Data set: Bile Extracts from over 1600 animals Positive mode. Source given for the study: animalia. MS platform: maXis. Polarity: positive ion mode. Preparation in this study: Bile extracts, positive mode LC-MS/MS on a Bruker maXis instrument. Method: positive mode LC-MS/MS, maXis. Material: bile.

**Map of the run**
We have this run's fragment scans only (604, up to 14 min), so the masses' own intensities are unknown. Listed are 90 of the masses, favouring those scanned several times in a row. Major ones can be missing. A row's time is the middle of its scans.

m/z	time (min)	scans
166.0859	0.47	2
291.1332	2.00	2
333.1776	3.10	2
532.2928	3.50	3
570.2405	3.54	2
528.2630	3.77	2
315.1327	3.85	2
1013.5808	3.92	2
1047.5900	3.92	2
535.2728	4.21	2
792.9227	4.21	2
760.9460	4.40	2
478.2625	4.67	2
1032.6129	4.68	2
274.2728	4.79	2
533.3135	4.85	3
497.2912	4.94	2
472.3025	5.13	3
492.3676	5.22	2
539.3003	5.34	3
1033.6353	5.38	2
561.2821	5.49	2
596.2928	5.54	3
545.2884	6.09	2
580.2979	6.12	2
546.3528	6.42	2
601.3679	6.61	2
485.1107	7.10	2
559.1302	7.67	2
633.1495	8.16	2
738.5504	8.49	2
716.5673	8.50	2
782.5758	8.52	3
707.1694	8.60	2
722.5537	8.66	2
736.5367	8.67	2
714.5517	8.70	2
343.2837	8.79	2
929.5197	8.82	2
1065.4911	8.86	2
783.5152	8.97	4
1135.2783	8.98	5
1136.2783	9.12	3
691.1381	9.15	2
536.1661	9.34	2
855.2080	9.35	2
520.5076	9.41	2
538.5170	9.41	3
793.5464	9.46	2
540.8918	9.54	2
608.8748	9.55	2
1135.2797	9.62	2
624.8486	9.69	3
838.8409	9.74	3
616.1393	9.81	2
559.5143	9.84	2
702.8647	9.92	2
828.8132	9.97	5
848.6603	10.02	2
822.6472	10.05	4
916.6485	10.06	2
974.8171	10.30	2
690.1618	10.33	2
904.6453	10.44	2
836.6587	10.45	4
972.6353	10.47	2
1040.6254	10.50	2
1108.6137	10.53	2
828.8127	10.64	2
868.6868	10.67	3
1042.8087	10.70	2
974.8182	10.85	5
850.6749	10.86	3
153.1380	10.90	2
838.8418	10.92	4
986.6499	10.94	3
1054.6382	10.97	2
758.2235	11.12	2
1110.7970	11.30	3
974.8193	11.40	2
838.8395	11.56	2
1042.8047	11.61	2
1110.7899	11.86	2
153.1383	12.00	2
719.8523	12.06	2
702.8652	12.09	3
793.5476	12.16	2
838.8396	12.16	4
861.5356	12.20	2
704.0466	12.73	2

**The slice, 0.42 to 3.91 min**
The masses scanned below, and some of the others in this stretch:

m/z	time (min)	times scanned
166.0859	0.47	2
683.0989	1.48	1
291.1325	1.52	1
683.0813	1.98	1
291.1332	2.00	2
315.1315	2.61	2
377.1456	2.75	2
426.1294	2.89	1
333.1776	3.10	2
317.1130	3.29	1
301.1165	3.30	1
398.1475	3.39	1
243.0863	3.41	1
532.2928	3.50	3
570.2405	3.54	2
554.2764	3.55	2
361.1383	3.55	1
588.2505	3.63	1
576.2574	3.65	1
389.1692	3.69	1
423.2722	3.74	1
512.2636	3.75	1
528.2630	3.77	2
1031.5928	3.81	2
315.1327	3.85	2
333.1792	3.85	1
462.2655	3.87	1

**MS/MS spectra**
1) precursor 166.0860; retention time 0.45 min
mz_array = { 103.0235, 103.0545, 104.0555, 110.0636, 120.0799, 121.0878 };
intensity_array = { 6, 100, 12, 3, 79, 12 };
Best structure, with high confidence: Phenylalanine, NC(Cc1ccccc1)C(=O)O (C9H11NO2, [M+H]+). Confidence 0.91. Class: Carboxylic acids and derivatives.
Annotated peaks: m/z 103.0545 C8H7+ loss of CH5NO2 | m/z 120.0799 C8H10N+ phenylalanine immonium
Structure candidates for C9H11NO2 [M+H]+, most likely first: Phenylalanine, NC(Cc1ccccc1)C(=O)O (0.91) | none of these (0.09)

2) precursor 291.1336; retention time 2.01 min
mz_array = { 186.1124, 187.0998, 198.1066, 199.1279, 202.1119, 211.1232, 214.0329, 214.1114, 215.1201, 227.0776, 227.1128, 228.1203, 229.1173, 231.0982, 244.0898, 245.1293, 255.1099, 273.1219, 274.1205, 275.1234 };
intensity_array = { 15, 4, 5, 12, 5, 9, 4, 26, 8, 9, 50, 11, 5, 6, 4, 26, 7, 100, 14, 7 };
Ion C15H19N2O4+, likely [M+H]+ of C15H18N2O4; structure open. Confidence 0.92.
Annotated peaks: m/z 186.1124 C9H16NO3+ | m/z 211.1232 C14H15N2+ loss of CH4O4 | m/z 245.1293 C14H17N2O2+ loss of CH2O2 | m/z 255.1099 C15H15N2O2+ loss of 2 H2O | m/z 273.1219 C15H17N2O3+ loss of H2O

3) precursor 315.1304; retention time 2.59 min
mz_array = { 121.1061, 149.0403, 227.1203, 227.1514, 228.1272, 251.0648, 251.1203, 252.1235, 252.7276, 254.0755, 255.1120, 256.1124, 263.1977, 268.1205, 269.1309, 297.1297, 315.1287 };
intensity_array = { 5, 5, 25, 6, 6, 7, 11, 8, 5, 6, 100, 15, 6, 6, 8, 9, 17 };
Ion C17H19N2O4+, likely [M+H]+ of C17H18N2O4; structure open. A better scan would help confirm this. Confidence 0.75.
Annotated peaks: m/z 255.1120 C15H15N2O2+ loss of C2H4O2

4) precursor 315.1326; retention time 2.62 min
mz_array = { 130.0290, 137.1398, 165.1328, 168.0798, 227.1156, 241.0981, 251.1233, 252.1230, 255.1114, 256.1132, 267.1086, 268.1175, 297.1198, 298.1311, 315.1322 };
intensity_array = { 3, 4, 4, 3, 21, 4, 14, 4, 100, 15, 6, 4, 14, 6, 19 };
Ion C17H19N2O4+, likely [M+H]+ of C17H18N2O4; structure open. Confidence 0.96.
Annotated peaks: m/z 227.1156 C14H15N2O+ loss of C3H4O3 | m/z 241.0981 C14H13N2O2+ loss of C3H6O2 | m/z 255.1114 C15H15N2O2+ loss of C2H4O2 | m/z 315.1322 C17H19N2O4+ (precursor)
Structure candidates for C17H18N2O4 [M+H]+, most likely first: DMCM, CCc1c(C(=O)OC)ncc2[nH]c3cc(OC)c(OC)cc3c12 (0.17) | none of these (0.83)

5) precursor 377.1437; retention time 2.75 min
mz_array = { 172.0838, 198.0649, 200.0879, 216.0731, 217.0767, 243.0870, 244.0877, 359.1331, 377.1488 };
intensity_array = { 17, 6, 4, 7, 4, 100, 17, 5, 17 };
Best structure, with high confidence: Riboflavin, Cc1cc2nc3c(=O)[nH]c(=O)nc-3n(CC(O)C(O)C(O)CO)c2cc1C (C17H20N4O6, [M+H]+). Confidence 0.93. Class: Pteridines and derivatives.
Annotated peaks: m/z 198.0649 C11H8N3O+ | m/z 217.0767 C15H9N2+ | m/z 359.1331 C17H19N4O5+ loss of H2O | m/z 377.1488 C17H21N4O6+ (precursor)
Structure candidates for C17H20N4O6 [M+H]+, most likely first: Riboflavin, Cc1cc2nc3c(=O)[nH]c(=O)nc-3n(CC(O)C(O)C(O)CO)c2cc1C (0.93) | none of these (0.07)

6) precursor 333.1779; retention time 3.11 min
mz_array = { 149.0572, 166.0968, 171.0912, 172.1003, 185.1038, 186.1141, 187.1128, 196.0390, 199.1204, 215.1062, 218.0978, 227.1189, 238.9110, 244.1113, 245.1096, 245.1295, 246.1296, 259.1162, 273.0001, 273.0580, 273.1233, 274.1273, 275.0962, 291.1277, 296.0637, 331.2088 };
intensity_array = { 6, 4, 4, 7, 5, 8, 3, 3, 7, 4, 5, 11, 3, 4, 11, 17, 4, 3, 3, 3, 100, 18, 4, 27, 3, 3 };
Ion C18H25N2O4+, likely [M+H]+ of C18H24N2O4; structure open. Confidence 0.92.
Annotated peaks: m/z 171.0912 C11H11N2+ | m/z 215.1062 C14H15O2+ | m/z 218.0978 C16H12N+ | m/z 227.1189 C14H15N2O+ | m/z 244.1113 C18H14N+ | m/z 245.1295 C14H17N2O2+ loss of C4H8O2 | m/z 273.1233 C15H17N2O3+ loss of C3H8O

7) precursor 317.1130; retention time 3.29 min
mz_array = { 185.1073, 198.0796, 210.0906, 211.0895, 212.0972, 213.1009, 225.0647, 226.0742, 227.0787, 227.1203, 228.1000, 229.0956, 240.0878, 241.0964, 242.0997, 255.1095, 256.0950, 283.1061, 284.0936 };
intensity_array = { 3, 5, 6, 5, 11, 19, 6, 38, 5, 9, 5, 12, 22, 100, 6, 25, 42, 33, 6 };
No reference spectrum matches. Tentative formulas, best first: C16H17N2O5+, score 0.42.

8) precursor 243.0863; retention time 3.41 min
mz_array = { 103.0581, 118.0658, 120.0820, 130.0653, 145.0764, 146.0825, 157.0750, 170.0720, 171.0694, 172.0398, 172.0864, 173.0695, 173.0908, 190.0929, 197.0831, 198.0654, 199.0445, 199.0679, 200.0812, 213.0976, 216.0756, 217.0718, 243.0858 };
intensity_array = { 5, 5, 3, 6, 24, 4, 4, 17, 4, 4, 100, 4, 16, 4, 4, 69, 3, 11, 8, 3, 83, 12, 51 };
Level 2: lumichrome | C12H10N4O2 | [M+H]+ | Cc1cc2nc3[nH]c(=O)[nH]c(=O)c3nc2cc1C Stereochemistry is not determined. Compound class: Organoheterocyclic compounds > Pteridines and derivatives.
Annotated peaks: m/z 118.0658 C8H8N+ | m/z 130.0653 C9H8N+ | m/z 145.0764 C9H9N2+ loss of C3H2N2O2 | m/z 157.0750 C10H9N2+ loss of C2H2N2O2 | m/z 170.0720 C10H8N3+ loss of C2H3NO2 | m/z 172.0864 C10H10N3+ loss of C2HNO2 | m/z 197.0831 C11H9N4+ loss of CH2O2 | m/z 198.0654 C11H8N3O+ loss of CH3NO | m/z 200.0812 C11H10N3O+ loss of HNCO | m/z 216.0756 C11H10N3O2+ loss of HCN | m/z 243.0858 C12H11N4O2+ (precursor)

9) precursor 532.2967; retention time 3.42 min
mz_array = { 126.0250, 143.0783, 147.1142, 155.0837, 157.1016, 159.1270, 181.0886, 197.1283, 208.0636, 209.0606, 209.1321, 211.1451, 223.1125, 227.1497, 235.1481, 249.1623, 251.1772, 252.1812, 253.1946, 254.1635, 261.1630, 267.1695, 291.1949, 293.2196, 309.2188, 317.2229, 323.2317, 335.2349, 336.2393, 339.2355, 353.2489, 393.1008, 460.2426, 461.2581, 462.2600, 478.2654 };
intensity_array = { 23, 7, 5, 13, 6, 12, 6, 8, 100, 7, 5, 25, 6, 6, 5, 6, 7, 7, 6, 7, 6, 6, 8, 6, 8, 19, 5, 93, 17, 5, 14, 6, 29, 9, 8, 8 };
Ion C26H46NO8S+, likely [M+H]+ of C26H45NO8S; structure open. Confidence 0.93. Class: Steroids and steroid derivatives.
Annotated peaks: m/z 155.0837 C12H11+ | m/z 157.1016 C12H13+ | m/z 181.0886 C7H17O3S+ | m/z 208.0636 C7H14NO4S+ | m/z 209.1321 C16H17+ | m/z 235.1481 C18H19+ | m/z 249.1623 C19H21+ | m/z 251.1772 C19H23+ | m/z 252.1812 C11H26NO5+ | m/z 253.1946 C19H25+ | m/z 261.1630 C20H21+ | m/z 291.1949 C18H27O3+ | m/z 317.2229 C24H29+ | m/z 335.2349 C24H31O+ | m/z 461.2581 C23H41O7S+ loss of C3H5NO | m/z 478.2654 C26H40NO5S+ loss of 3 H2O

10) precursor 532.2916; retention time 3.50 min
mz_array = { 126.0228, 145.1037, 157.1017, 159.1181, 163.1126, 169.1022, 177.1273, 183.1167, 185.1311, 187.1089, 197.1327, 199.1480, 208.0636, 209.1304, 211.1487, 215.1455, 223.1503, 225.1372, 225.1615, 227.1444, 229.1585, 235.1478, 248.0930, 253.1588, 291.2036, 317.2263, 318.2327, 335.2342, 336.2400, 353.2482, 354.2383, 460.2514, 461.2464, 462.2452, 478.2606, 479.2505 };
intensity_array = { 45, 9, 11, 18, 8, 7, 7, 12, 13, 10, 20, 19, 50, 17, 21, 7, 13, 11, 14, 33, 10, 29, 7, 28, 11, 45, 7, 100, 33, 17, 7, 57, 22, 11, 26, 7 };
Ion C26H46NO8S+, likely [M+H]+ of C26H45NO8S; structure open. Confidence 0.97. Class: Steroids and steroid derivatives.
Annotated peaks: m/z 126.0228 C2H8NO3S+ | m/z 145.1037 C8H17S+ | m/z 157.1017 C12H13+ | m/z 163.1126 C11H15O+ | m/z 169.1022 C13H13+ | m/z 177.1273 C12H17O+ | m/z 183.1167 C14H15+ | m/z 185.1311 C14H17+ | m/z 197.1327 C15H17+ | m/z 199.1480 C15H19+ | m/z 208.0636 C7H14NO4S+ | m/z 209.1304 C16H17+ | m/z 211.1487 C16H19+ | m/z 215.1455 C12H23OS+ | m/z 223.1503 C14H23S+ | m/z 225.1615 C17H21+ | m/z 229.1585 C16H21O+ | m/z 235.1478 C18H19+ | m/z 253.1588 C18H21O+ | m/z 335.2342 C24H31O+ | m/z 460.2514 C26H38NO4S+ | m/z 478.2606 C26H40NO5S+ loss of 3 H2O
Structure candidates for C26H45NO8S [M+H]+, most likely first: CC(CCC(=O)NCCS(=O)(=O)O)C1CCC2(O)C3C(O)CC4CC(O)CC(O)C4(C)C3CCC12C (0.04) | CC(CCC(=O)NCCS(=O)(=O)O)C1CCC2C3C(O)C(O)C4CC(O)CCC4(C)C3CC(O)C12C (in silico) (0.03) | CC(CCC(=O)NCCS(=O)(=O)O)C1CCC2C3C(O)CC4CC(O)CC(O)C4(C)C3CC(O)C12C (in silico) (0.03) | none of these (0.90)

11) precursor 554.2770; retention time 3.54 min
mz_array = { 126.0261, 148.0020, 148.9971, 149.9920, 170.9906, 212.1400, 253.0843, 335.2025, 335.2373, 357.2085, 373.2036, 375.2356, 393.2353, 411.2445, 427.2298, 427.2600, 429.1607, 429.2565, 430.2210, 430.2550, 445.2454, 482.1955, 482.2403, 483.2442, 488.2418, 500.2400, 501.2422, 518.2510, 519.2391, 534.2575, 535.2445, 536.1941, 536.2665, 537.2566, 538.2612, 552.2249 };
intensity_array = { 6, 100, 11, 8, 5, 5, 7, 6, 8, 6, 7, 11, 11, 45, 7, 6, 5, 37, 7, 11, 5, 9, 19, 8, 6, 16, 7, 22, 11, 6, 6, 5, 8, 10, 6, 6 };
Appears at about the same time as scan 9, and together they fit one molecule, C26H45NO8S, as [M+H]+ there and [M+Na]+ here. That would make the ion C26H45NNaO8S+.
Annotated peaks: m/z 212.1400 C13H19NNa+ | m/z 429.1607 C20H29O8S+ | m/z 429.2565 C24H38NaO5+ | m/z 536.2665 C26H43NNaO7S+ loss of H2O
Structure candidates for C26H45NO8S [M+Na]+, most likely first: CC(CCC(=O)NCCS(=O)(=O)O)C1CCC2C3C(O)C(O)C4CC(O)CCC4(C)C3CC(O)C12C (in silico) (0.08) | CC(CCC(=O)NCCS(=O)(=O)O)C1CCC2C3C(O)CC4C(O)C(O)CCC4(C)C3CC(O)C12C (0.04) | none of these (0.88)

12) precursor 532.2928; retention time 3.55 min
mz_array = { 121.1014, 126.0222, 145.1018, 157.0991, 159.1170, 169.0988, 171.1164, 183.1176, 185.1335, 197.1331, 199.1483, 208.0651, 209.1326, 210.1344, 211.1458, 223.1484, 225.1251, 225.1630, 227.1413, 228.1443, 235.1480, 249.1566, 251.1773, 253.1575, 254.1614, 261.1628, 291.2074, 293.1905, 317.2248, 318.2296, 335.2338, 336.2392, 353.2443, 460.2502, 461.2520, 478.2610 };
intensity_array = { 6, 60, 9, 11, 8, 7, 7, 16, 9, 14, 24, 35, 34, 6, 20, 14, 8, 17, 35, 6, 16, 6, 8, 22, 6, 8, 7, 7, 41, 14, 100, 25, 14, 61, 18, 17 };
Ion C26H46NO8S+, likely [M+H]+ of C26H45NO8S; structure open. Confidence 0.98. Class: Steroids and steroid derivatives.
Annotated peaks: m/z 121.1014 C9H13+ | m/z 126.0222 C2H8NO3S+ | m/z 145.1018 C11H13+ | m/z 159.1170 C12H15+ | m/z 171.1164 C13H15+ | m/z 183.1176 C14H15+ | m/z 185.1335 C14H17+ | m/z 197.1331 C15H17+ | m/z 199.1483 C15H19+ | m/z 208.0651 C7H14NO4S+ | m/z 209.1326 C16H17+ | m/z 211.1458 C16H19+ | m/z 223.1484 C17H19+ | m/z 225.1251 C16H17O+ | m/z 225.1630 C17H21+ | m/z 227.1413 C16H19O+ | m/z 235.1480 C18H19+ | m/z 251.1773 C19H23+ | m/z 253.1575 C18H21O+ | m/z 261.1628 C20H21+ | m/z 291.2074 C22H27+ | m/z 293.1905 C18H29OS+ | m/z 317.2248 C24H29+ | m/z 335.2338 C24H31O+ | m/z 353.2443 C24H33O2+ | m/z 460.2502 C26H38NO4S+ | m/z 478.2610 C26H40NO5S+ loss of 3 H2O
Structure candidates for C26H45NO8S [M+H]+, most likely first: CC(CCC(=O)NCCS(=O)(=O)O)C1CCC2(O)C3C(O)CC4CC(O)CC(O)C4(C)C3CCC12C (0.04) | CC(CCC(=O)NCCS(=O)(=O)O)C1CCC2C3C(O)C(O)C4CC(O)CCC4(C)C3CC(O)C12C (in silico) (0.03) | CC(CCC(=O)NCCS(=O)(=O)O)C1CCC2C3C(O)CC4CC(O)CC(O)C4(C)C3CC(O)C12C (in silico) (0.03) | none of these (0.90)

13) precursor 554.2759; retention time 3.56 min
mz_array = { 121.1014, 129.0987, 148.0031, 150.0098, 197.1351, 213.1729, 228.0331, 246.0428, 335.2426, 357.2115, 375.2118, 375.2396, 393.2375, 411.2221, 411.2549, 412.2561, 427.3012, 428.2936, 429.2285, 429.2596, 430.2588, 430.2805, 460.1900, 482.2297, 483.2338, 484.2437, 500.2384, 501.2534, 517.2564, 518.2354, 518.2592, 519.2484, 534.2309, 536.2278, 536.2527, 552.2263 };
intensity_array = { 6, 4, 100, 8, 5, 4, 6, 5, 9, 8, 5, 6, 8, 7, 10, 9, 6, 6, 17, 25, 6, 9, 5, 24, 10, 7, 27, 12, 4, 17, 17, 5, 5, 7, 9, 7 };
Appears at about the same time as scan 9, and together they fit one molecule, C26H45NO8S, as [M+H]+ there and [M+Na]+ here. The ion is then C26H45NNaO8S+.
Annotated peaks: m/z 121.1014 C9H13+ | m/z 197.1351 C12H21S+ | m/z 228.0331 C9H10NO4S+ | m/z 246.0428 C9H12NO5S+ | m/z 375.2396 C19H35O7+ | m/z 501.2534 C25H41O8S+ loss of CH4NNa

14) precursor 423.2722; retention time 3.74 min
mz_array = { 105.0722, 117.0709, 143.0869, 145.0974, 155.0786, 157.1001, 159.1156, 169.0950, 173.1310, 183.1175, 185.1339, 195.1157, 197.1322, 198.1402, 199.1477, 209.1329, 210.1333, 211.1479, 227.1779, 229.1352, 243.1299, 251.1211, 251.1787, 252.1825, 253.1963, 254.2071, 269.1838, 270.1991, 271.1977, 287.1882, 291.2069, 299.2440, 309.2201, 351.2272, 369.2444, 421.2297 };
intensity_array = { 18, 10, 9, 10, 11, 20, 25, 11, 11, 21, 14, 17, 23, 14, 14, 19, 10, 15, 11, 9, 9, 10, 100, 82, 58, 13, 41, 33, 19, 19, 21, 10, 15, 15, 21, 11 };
Best ion formula, uncertain: C24H39O6+. Some main peaks are unassigned, so the spectrum may be mixed.

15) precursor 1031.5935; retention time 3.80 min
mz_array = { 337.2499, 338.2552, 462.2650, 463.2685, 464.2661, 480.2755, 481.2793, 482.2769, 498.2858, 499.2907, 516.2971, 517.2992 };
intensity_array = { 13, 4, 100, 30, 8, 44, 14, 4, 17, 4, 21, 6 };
Composition C52H91N2O14S2+; not identified further. Confidence 1.00. Class: Steroids and steroid derivatives.

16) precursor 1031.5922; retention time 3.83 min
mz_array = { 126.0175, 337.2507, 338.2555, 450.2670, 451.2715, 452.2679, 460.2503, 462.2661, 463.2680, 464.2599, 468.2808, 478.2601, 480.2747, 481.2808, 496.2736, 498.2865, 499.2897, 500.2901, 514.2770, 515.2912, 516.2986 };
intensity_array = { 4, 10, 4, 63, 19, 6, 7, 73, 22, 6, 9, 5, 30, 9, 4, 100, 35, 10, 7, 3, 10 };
Best ion formula, uncertain: C52H91N2O14S2+. Confidence 0.90. Class: Steroids and steroid derivatives.

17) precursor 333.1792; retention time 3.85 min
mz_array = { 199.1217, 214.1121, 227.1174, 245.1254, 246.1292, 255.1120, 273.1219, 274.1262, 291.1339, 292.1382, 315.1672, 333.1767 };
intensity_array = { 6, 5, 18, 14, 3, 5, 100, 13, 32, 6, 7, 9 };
Ion C18H25N2O4+, likely [M+H]+ of C18H24N2O4; structure open. Confidence 0.97.
Annotated peaks: m/z 199.1217 C13H15N2+ | m/z 227.1174 C14H15N2O+ | m/z 255.1120 C15H15N2O2+ | m/z 273.1219 C15H17N2O3+ loss of C3H8O | m/z 291.1339 C15H19N2O4+ loss of C3H6 | m/z 315.1672 C18H23N2O3+ loss of H2O | m/z 333.1767 C18H25N2O4+ (precursor)

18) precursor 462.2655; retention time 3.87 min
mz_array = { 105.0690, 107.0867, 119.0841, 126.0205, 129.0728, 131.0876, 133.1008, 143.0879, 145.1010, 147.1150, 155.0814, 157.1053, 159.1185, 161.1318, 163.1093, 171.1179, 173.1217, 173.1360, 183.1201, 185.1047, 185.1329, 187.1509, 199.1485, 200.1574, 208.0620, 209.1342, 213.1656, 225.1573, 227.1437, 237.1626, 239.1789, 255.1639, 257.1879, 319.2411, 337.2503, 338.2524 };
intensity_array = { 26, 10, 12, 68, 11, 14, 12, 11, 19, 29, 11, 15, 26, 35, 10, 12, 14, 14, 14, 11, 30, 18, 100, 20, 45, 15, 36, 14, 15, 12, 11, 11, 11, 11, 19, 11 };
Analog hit: Taurodeoxycholic acid | CC(CCC(=O)NCCS(=O)(=O)O)C1CCC2C3CCC4CC(O)CCC4(C)C3CC(O)C12C | [M+H-2H2O]+ | delta -2.0157 | -H2. Ion formula C26H40NO4S+. The link is tentative.
Annotated peaks: m/z 105.0690 C8H9+ | m/z 107.0867 C8H11+ | m/z 119.0841 C9H11+ | m/z 126.0205 C2H8NO3S+ | m/z 131.0876 C7H15S+ | m/z 133.1008 C10H13+ | m/z 143.0879 C8H15S+ | m/z 145.1010 C11H13+ | m/z 147.1150 C11H15+ | m/z 159.1185 C9H19S+ | m/z 161.1318 C12H17+ | m/z 171.1179 C13H15+ | m/z 173.1360 C10H21S+ | m/z 185.1329 C14H17+ | m/z 187.1509 C11H23S+ | m/z 199.1485 C15H19+ | m/z 209.1342 C13H21S+ | m/z 213.1656 C13H25S+ | m/z 239.1789 C18H23+ | m/z 319.2411 C24H31+ | m/z 337.2503 C24H33O+ | m/z 338.2524 C20H36NOS+

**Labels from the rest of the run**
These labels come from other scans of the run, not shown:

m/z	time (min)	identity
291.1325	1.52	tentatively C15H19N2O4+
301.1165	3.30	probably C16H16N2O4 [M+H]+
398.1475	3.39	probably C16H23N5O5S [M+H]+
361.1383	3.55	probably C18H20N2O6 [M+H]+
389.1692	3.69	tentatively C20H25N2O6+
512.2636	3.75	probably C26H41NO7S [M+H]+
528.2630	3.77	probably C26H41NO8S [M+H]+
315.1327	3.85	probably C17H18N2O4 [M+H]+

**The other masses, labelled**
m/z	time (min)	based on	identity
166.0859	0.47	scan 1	Phenylalanine, C9H11NO2 [M+H]+
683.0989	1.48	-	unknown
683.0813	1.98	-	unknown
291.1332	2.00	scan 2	probably C15H18N2O4 [M+H]+
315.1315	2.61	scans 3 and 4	probably C17H18N2O4 [M+H]+
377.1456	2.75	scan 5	Riboflavin, C17H20N4O6 [M+H]+
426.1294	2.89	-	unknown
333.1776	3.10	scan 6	probably C18H24N2O4 [M+H]+
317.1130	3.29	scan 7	unknown
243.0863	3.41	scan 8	putatively lumichrome, C12H10N4O2 [M+H]+
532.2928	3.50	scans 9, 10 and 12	probably C26H45NO8S [M+H]+
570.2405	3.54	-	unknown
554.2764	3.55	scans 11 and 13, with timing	probably [M+Na]+ of the molecule that gives 532.2928 (C26H45NO8S)
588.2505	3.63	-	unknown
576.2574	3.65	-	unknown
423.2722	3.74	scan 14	tentatively C24H39O6+ (the spectrum may be mixed)
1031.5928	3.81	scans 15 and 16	C52H91N2O14S2+
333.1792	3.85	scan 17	probably C18H24N2O4 [M+H]+
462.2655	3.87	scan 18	C26H40NO4S+

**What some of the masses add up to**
- At 3.50 min, 2 masses probably come from one molecule, C26H45NO8S: 532.2928 [M+H]+ and 554.2764 [M+Na]+.